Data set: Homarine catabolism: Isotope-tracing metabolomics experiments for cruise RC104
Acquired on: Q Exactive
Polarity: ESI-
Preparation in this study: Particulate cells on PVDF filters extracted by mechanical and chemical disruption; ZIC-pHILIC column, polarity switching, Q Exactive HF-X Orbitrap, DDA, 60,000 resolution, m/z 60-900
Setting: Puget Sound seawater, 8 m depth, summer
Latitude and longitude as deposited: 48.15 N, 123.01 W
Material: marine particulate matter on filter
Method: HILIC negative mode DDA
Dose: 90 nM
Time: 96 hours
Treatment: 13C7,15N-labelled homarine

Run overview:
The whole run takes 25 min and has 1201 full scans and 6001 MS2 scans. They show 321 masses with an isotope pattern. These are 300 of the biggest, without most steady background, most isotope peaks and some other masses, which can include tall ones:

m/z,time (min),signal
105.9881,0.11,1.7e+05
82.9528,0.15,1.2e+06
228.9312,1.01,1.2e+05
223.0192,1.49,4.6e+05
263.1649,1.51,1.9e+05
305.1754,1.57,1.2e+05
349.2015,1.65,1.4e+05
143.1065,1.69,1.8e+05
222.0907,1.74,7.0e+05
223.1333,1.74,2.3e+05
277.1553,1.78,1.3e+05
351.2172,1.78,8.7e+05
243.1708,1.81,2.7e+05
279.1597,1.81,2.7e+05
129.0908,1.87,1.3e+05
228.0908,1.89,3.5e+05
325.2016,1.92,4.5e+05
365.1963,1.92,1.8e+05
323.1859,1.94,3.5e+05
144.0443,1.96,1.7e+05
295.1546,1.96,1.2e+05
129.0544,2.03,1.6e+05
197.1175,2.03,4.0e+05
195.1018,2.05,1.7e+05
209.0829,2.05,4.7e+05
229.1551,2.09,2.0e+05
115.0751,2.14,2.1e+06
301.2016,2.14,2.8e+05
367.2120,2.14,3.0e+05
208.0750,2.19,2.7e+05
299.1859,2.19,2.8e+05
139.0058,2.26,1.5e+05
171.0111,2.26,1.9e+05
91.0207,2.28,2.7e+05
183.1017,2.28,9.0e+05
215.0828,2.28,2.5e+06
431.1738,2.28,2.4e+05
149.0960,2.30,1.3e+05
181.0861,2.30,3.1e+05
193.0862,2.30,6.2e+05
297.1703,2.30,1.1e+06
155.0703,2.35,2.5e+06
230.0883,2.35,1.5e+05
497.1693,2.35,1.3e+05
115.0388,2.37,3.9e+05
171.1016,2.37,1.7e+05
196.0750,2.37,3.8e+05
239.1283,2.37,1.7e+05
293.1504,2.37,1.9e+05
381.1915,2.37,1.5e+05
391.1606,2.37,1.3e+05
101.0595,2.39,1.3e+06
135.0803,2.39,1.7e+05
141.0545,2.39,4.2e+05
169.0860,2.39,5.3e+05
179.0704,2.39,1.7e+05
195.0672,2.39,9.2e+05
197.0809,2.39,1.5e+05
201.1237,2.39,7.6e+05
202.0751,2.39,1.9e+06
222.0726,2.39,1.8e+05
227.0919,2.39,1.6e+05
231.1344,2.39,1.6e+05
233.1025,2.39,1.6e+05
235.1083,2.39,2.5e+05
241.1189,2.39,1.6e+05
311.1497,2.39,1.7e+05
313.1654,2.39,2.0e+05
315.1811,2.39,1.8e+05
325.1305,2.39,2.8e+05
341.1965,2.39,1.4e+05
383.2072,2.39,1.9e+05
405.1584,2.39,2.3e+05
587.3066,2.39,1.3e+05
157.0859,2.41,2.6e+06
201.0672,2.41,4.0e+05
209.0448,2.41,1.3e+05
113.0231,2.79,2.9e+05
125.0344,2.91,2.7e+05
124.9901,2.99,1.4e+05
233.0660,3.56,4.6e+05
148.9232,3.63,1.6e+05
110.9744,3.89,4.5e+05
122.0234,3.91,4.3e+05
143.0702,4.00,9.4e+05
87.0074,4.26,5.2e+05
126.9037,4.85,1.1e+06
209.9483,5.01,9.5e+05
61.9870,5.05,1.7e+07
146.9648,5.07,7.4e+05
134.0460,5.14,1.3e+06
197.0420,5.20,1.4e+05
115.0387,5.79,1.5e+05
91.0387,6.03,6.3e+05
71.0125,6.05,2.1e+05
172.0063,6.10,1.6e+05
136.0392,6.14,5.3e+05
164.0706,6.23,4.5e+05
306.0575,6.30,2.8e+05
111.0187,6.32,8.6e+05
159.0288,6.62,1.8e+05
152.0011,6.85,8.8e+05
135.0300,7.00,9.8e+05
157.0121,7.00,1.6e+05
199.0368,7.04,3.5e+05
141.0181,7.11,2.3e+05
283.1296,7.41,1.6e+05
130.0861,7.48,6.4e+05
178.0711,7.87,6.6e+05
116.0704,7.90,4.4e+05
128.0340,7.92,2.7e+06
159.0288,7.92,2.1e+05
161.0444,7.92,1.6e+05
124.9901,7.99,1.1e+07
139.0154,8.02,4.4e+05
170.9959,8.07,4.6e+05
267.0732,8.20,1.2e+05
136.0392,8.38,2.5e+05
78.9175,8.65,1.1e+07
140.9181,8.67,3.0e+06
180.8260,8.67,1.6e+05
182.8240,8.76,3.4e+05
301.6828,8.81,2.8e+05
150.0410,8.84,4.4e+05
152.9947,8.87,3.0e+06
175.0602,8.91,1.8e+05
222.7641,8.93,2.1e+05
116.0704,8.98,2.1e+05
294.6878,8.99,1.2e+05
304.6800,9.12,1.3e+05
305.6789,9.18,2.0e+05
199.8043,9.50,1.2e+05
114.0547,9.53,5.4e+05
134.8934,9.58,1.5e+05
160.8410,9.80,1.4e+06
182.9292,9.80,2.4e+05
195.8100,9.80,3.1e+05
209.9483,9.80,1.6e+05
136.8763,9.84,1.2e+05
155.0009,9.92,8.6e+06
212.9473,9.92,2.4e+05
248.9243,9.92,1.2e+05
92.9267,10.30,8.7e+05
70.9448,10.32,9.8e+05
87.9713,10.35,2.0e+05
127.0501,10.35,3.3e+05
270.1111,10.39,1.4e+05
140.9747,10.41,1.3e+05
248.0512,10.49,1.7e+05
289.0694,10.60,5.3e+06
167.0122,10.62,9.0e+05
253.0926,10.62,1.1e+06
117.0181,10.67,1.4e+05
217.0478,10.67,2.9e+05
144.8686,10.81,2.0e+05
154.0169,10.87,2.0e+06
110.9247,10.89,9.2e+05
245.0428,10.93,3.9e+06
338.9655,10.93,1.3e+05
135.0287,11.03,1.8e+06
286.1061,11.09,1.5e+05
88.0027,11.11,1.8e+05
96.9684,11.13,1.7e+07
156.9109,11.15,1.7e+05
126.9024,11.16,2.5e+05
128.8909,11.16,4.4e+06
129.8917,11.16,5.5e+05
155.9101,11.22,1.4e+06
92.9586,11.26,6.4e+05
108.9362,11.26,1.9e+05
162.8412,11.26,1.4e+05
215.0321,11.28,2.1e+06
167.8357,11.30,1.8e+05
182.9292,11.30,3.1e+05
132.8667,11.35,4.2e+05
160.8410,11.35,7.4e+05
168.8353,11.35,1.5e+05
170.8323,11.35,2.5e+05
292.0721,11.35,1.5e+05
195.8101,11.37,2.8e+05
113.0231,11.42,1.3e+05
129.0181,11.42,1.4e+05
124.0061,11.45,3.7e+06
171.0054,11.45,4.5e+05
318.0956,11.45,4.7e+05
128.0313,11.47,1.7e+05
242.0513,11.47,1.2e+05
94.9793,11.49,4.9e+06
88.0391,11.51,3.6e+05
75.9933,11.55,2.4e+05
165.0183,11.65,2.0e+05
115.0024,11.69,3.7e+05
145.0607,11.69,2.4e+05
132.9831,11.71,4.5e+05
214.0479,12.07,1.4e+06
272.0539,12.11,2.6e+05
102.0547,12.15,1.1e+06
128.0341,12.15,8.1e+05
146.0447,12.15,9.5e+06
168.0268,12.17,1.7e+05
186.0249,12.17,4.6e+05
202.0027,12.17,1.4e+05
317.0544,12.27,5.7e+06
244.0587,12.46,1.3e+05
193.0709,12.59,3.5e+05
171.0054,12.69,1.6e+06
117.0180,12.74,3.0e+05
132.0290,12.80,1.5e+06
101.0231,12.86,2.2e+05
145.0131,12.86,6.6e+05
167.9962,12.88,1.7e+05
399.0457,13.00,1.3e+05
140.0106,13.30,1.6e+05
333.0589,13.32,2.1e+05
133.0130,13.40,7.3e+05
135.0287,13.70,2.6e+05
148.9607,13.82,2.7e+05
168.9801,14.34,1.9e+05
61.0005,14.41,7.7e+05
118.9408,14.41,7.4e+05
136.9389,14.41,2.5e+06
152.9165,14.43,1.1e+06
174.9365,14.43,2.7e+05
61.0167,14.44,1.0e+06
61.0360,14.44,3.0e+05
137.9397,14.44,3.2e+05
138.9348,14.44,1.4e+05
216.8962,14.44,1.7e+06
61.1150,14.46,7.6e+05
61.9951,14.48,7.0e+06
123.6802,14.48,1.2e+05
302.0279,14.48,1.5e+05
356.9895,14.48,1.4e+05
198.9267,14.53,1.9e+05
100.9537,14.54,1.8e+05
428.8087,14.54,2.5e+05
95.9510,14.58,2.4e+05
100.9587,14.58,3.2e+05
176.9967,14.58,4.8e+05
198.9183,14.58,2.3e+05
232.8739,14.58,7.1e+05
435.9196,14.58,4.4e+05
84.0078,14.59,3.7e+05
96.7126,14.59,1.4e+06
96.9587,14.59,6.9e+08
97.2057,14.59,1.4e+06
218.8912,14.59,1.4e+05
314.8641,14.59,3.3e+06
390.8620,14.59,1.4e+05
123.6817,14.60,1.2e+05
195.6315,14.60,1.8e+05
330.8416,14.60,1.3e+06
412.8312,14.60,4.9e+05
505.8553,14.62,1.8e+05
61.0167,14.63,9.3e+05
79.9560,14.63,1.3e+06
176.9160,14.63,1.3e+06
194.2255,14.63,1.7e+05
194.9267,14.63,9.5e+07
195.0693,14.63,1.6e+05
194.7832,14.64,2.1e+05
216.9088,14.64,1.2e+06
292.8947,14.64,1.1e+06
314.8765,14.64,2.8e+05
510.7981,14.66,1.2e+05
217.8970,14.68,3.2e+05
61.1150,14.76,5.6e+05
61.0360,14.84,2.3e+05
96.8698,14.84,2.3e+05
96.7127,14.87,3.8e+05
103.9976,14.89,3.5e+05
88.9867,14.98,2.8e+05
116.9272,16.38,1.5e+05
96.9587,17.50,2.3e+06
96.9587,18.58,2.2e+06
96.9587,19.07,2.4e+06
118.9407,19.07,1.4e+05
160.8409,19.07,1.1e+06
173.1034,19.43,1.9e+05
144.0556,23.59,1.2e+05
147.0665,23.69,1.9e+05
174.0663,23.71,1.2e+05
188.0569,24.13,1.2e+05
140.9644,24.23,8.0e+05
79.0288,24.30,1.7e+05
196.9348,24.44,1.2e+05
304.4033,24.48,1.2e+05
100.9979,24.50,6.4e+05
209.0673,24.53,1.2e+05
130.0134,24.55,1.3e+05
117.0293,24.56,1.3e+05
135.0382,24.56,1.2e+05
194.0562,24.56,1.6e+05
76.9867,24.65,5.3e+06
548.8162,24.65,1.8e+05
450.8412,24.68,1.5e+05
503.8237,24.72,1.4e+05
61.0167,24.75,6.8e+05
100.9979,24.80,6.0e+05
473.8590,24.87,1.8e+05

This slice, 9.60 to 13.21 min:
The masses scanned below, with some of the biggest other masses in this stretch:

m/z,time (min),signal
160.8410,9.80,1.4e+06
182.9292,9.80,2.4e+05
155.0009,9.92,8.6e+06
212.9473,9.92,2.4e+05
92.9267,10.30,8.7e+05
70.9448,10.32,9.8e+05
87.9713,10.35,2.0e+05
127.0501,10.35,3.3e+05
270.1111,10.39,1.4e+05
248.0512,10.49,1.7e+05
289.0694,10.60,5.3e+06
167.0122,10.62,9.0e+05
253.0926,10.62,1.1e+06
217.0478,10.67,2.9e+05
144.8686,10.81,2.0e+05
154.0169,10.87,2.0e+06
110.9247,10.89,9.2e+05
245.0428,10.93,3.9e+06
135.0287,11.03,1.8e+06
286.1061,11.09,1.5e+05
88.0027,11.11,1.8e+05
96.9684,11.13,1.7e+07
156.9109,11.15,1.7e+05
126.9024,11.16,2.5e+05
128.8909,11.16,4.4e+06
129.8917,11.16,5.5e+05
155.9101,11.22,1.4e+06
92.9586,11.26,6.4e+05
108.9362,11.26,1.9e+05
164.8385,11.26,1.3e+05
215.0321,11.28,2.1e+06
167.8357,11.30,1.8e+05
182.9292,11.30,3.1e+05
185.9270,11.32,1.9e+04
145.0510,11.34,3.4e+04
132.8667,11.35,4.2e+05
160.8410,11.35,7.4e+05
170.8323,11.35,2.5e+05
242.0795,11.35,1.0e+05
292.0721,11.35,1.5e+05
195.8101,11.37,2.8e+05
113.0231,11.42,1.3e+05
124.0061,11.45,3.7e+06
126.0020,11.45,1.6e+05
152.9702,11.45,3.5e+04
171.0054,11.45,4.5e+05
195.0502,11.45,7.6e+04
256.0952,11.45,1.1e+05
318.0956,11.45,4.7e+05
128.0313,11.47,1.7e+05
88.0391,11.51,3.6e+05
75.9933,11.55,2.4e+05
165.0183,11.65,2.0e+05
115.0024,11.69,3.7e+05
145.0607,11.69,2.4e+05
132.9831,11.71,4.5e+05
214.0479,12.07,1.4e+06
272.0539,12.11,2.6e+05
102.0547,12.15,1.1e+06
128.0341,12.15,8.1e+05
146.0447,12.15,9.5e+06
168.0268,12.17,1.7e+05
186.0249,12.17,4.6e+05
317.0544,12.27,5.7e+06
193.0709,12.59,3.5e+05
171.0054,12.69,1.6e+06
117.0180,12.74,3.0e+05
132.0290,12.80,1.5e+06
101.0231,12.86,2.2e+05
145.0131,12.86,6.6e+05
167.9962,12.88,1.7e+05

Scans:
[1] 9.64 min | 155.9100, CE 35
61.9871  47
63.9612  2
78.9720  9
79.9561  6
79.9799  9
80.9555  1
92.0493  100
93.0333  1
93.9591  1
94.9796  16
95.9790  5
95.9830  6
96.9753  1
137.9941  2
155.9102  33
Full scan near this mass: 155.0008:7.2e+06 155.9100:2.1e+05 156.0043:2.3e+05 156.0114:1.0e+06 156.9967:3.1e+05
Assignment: Reads as inorganic or metal-containing ion. The spectrum may be mixed.

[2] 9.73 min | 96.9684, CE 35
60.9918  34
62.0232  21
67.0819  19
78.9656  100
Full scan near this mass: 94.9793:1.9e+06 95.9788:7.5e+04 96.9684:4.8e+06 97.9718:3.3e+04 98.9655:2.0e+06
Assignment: Reads as inorganic or metal-containing ion. A better scan would help confirm this.

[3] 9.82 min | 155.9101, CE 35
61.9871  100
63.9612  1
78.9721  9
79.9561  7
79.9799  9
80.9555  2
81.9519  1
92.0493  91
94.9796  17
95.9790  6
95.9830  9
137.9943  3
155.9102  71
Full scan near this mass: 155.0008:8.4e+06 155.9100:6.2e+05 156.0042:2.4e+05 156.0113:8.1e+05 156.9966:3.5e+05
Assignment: Reads as inorganic or metal-containing ion. The spectrum may be mixed.

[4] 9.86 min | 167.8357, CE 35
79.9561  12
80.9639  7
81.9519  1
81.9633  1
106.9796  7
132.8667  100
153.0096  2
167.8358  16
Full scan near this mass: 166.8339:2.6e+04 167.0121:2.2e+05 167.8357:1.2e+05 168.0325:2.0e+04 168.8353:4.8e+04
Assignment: Reads as inorganic or metal-containing ion.

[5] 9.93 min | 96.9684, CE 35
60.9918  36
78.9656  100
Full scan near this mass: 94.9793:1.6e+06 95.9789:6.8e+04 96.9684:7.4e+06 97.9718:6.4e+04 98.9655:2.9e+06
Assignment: Reads as inorganic or metal-containing ion. A better scan would help confirm this.

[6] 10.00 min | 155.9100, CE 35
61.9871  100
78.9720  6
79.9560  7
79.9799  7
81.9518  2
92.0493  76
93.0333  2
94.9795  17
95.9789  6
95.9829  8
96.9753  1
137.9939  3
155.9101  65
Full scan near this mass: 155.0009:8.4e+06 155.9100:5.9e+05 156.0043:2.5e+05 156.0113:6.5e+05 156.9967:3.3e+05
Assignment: Reads as inorganic or metal-containing ion. The spectrum may be mixed.

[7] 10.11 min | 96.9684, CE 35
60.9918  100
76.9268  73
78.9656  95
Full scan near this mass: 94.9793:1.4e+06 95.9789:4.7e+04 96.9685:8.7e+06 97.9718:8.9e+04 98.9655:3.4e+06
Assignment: Reads as inorganic or metal-containing ion. A better scan would help confirm this.

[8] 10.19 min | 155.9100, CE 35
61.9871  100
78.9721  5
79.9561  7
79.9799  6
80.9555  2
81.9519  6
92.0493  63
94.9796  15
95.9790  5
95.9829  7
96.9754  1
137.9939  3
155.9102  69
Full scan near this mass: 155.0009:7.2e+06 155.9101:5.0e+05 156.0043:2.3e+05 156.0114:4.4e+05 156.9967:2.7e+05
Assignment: Reads as inorganic or metal-containing ion. The spectrum may be mixed.

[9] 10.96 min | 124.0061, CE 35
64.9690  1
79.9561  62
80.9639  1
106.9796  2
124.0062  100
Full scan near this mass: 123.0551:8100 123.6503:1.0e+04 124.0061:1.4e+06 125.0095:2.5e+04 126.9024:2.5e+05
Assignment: Reads as inorganic or metal-containing ion.

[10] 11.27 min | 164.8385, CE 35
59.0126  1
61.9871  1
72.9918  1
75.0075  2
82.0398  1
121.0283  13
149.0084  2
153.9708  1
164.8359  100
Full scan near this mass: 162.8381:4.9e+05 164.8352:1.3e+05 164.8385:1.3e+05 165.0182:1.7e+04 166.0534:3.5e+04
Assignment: No confident formula. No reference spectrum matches. The spectrum may be mixed.

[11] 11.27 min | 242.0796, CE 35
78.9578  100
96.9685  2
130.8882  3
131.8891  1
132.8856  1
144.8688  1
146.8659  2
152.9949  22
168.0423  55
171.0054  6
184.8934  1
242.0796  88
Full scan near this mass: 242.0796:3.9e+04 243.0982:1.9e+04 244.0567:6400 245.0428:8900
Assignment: Tentative formulas, best first: C7H17NO6P- 0.78. Top candidate: [M-H]- of C7H18NO6P. Assuming C7H17NO6P-: fragment formulas: 171.0054 C3H8O6P-, 168.0423 C4H11NO4P-, 152.9949 C3H6O5P-, 78.9578 O3P-. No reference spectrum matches.

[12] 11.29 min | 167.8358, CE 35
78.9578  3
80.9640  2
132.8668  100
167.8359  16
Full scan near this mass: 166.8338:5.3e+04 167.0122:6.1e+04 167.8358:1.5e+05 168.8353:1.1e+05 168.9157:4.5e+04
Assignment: Reads as inorganic or metal-containing ion. A better scan would help confirm this.

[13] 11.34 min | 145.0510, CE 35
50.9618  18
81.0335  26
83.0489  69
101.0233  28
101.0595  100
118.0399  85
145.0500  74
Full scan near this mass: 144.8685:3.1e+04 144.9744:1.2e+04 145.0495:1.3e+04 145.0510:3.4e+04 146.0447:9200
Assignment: Ion formula probably C6H9O4-. A better scan would help confirm this. The spectrum may be mixed.
Assigned peaks:
- 81.0335 = C5H5O- (loss of CH2O2 + H2O)
- 83.0489 = C5H7O- (loss of CH2O3)
- 101.0233 = C4H5O3- (loss of C2H4O)
- 101.0595 = C5H9O2- (loss of CO2)
- 145.0500 = C6H9O4- (precursor)

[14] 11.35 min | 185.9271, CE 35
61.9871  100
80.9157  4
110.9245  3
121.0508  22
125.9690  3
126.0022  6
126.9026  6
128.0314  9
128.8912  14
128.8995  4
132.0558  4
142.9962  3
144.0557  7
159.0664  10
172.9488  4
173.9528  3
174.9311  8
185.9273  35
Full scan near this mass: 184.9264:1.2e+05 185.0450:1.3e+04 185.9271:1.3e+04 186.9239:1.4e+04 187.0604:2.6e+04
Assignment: Reads as inorganic or metal-containing ion.

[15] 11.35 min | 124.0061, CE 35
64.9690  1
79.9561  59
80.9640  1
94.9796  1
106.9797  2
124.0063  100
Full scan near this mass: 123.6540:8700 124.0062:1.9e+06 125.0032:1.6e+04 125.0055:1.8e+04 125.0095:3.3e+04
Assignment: Reads as inorganic or metal-containing ion.

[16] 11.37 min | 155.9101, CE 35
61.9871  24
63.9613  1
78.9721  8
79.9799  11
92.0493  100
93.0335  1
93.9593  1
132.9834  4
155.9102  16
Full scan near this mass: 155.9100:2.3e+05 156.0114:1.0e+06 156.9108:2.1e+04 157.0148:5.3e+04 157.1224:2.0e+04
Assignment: Reads as inorganic or metal-containing ion. The spectrum may be mixed.

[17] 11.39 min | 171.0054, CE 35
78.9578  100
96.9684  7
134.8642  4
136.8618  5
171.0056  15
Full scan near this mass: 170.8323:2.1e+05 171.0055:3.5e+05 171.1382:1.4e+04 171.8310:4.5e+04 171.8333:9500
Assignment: C3H8O6P-; most likely C3H9O6P as [M-H]-. No structure assigned.
Candidates for C3H9O6P [M-H]-, with the chance of each:
- Glycerol 3-phosphate, O=P(O)(O)OCC(O)CO, p=0.41
- Glycerol 2-phosphate, O=P(O)(O)OC(CO)CO, p=0.19
- 1,1-dihydroxypropan-2-yl dihydrogen phosphate, CC(OP(=O)(O)O)C(O)O, p=0.05
- not listed, p=0.35
Assigned peaks:
- 78.9578 = O3P- (loss of C3H8O3)
- 96.9684 = H2O4P- (loss of C3H6O2)
- 171.0056 = C3H8O6P- (precursor)

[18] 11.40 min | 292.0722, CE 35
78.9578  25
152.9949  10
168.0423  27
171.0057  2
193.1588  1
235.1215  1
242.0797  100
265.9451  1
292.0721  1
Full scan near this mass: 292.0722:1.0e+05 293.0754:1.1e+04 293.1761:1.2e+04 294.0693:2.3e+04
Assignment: Composition C8H20ClNO6P-; not identified further.

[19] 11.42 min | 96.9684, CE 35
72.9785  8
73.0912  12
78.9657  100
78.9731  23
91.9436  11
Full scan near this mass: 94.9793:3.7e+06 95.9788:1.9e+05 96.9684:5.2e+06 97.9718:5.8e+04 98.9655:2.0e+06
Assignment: Reads as inorganic or metal-containing ion.

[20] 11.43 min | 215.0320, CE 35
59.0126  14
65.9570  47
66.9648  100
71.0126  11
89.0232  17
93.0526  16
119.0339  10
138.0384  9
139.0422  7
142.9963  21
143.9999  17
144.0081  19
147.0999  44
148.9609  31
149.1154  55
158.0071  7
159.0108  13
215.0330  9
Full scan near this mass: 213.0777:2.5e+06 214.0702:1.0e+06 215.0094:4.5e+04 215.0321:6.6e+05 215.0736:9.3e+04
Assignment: Ion formula probably C5H12O7P-. This ion alone may not settle the call.

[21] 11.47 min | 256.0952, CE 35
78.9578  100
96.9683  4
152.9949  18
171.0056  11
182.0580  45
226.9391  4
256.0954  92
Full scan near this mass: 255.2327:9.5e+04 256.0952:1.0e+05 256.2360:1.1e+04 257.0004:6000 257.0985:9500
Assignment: [M-H]- of Glycero-3-phosphocholine (C8H20NO6P); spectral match. C[N+](C)(C)CCOP(=O)([O-])OCC(O)CO. Compound class: Glycerophospholipids.
Assigned peaks:
- 78.9578 = O3P- metaphosphate
- 96.9683 = H2O4P- dihydrogen phosphate
- 152.9949 = C3H6O5P- glycerophosphate minus water
- 171.0056 = C3H8O6P- (loss of C5H11N)
- 256.0954 = C8H19NO6P- (precursor)

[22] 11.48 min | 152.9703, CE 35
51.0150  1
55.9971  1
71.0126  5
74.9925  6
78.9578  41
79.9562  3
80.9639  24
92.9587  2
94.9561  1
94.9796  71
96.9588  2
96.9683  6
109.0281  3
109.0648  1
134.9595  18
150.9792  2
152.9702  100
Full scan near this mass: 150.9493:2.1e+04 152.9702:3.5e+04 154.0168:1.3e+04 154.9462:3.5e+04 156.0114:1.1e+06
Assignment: Reads as inorganic or metal-containing ion.

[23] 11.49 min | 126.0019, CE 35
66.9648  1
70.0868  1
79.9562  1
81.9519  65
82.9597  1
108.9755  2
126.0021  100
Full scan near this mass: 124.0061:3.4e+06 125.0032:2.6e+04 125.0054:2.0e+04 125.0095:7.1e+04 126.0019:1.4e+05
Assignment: Reads as inorganic or metal-containing ion.

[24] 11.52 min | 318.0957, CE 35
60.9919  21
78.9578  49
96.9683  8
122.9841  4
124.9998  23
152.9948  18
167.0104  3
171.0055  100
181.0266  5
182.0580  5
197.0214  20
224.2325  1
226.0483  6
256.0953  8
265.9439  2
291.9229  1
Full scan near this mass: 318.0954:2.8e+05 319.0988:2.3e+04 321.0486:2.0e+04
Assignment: Tentative formulas, best first: C9H21NO9P- 0.71. Assuming C9H21NO9P-: fragment formulas: 171.0055 C3H8O6P-, 152.9948 C3H6O5P-, 124.9998 C2H6O4P-, 122.9841 C2H4O4P-, 96.9683 H2O4P-, 78.9578 O3P-, 60.9919 CHO3-. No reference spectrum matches.

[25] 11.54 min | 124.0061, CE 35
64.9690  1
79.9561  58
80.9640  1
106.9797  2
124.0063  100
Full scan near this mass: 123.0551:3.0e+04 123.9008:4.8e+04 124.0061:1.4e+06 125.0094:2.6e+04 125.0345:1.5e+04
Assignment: Reads as inorganic or metal-containing ion.

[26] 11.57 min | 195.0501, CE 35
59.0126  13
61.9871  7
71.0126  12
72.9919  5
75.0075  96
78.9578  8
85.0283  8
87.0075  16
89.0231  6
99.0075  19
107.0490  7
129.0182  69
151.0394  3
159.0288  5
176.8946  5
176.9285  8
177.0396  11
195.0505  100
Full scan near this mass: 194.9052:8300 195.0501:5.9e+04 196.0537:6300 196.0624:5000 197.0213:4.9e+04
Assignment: Formula C6H12O7, ion [M-H]-. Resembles Gluconic acid (O=C(O)C(O)C(O)C(O)C(O)CO) but not peak for peak; possibly an isomer. Belongs to Organooxygen compounds.
Assigned peaks:
- 59.0126 = C2H3O2-
- 71.0126 = C3H3O2-
- 72.9919 = C2HO3-
- 75.0075 = C2H3O3-
- 85.0283 = C4H5O2-
- 87.0075 = C3H3O3-
- 89.0231 = C3H5O3-
- 99.0075 = C4H3O3-
- 129.0182 = C5H5O4-
- 159.0288 = C6H7O5- (loss of 2 H2O)
- 195.0505 = C6H11O7- (precursor)

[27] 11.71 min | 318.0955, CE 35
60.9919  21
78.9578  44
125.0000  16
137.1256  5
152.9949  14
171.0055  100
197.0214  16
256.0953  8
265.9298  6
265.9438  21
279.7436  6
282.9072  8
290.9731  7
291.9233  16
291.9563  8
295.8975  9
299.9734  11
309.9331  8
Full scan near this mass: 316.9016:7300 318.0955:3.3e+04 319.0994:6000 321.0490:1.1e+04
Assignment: Tentative formulas, best first: C9H21NO9P- 0.14. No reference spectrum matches.

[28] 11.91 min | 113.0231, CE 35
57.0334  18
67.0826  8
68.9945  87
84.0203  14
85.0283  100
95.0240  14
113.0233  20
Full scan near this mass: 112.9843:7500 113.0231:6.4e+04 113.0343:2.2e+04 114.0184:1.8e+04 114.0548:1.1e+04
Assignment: C5H5O3-; most likely C5H6O3 as [M-H]-. No structure assigned.
Candidates for C5H6O3 [M-H]-, with the chance of each:
- CC1=C(O)C(=O)CO1, p=0.22
- 2-methyloxolane-3,4-dione, CC1OCC(=O)C1=O, p=0.06
- 3-hydroxy-2H-pyran-5-one, O=C1C=C(O)COC1, p=0.04
- not listed, p=0.68
Assigned peaks:
- 57.0334 = C3H5O- (loss of C2O2)
- 85.0283 = C4H5O2- (loss of CO)
- 113.0233 = C5H5O3- (precursor)

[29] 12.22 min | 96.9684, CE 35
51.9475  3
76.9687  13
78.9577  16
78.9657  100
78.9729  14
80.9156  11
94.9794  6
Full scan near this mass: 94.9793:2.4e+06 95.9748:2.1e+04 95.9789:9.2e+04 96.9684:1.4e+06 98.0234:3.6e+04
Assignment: Reads as inorganic or metal-containing ion.

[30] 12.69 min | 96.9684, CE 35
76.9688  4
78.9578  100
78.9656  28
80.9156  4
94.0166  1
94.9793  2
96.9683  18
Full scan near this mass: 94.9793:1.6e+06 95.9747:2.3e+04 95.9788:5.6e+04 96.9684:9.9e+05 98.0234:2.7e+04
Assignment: Reads as inorganic or metal-containing ion.

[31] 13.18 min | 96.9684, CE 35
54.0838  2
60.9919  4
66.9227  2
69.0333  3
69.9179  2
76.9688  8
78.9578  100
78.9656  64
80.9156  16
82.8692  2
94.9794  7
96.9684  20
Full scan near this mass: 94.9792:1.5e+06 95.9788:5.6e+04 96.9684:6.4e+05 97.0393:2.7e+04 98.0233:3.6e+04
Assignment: Reads as inorganic or metal-containing ion.

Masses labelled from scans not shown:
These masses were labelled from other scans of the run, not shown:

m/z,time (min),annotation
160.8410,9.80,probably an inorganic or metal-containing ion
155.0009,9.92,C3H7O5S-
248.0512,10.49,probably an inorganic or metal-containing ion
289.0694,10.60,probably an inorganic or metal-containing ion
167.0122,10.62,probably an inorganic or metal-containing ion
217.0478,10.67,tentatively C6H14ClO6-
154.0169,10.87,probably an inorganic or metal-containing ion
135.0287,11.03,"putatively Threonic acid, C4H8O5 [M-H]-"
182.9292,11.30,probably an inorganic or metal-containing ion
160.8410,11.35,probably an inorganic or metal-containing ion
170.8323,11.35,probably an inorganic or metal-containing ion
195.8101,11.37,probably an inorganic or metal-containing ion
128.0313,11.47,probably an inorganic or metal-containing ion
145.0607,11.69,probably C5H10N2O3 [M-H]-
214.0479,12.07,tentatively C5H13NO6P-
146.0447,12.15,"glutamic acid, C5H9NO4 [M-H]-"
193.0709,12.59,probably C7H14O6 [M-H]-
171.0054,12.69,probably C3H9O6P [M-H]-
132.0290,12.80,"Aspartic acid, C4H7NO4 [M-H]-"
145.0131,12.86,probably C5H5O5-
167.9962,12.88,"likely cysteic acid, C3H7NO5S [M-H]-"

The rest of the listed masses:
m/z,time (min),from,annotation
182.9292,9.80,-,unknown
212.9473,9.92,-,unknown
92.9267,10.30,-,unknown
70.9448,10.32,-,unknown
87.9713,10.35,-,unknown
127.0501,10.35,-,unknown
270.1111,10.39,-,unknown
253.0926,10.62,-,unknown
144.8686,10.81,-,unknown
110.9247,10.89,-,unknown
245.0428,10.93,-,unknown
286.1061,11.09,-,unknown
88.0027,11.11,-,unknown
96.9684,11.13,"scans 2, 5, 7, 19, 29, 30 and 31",probably an inorganic or metal-containing ion
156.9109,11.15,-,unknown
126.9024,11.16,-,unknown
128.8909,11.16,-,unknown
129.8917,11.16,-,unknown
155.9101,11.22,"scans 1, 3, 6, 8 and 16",probably an inorganic or metal-containing ion
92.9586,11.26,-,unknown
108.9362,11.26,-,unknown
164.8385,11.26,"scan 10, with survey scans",probably an isotope peak of 162.8412
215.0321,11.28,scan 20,tentatively C5H12O7P-
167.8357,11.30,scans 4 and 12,probably an inorganic or metal-containing ion
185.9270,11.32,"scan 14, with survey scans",probably an isotope peak of 183.9300
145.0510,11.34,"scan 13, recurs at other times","tentatively C6H9O4- (the spectrum may be mixed) (perhaps background, or a peak's tail)"
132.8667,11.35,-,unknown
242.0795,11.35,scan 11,unknown
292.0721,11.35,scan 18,probably C8H20ClNO6P-
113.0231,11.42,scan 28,probably C5H6O3 [M-H]-
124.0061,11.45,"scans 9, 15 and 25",probably an inorganic or metal-containing ion
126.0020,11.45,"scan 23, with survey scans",probably an isotope peak of 124.0061
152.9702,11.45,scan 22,probably an inorganic or metal-containing ion
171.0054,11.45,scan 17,probably C3H9O6P [M-H]-
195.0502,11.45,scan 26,"tentatively Gluconic acid or an isomer, C6H12O7 [M-H]-"
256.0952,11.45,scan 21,"putatively Glycero-3-phosphocholine, C8H20NO6P [M-H]-"
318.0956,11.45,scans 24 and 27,unknown
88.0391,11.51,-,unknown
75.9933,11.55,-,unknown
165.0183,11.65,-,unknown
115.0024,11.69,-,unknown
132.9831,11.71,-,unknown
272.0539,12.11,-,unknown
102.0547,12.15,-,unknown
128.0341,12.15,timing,probably [M-H-H2O]- of the molecule that gives 146.0447 (glutamic acid)
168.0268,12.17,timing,probably [M+Na-2H]- of the molecule that gives 146.0447 (glutamic acid)
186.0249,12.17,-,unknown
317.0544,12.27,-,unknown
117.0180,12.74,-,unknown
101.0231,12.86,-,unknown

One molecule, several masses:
- At 12.15 min, 3 masses probably come from one molecule, glutamic acid (C5H9NO4): 146.0447 [M-H]-, 168.0268 [M+Na-2H]- and 128.0341 [M-H-H2O]-.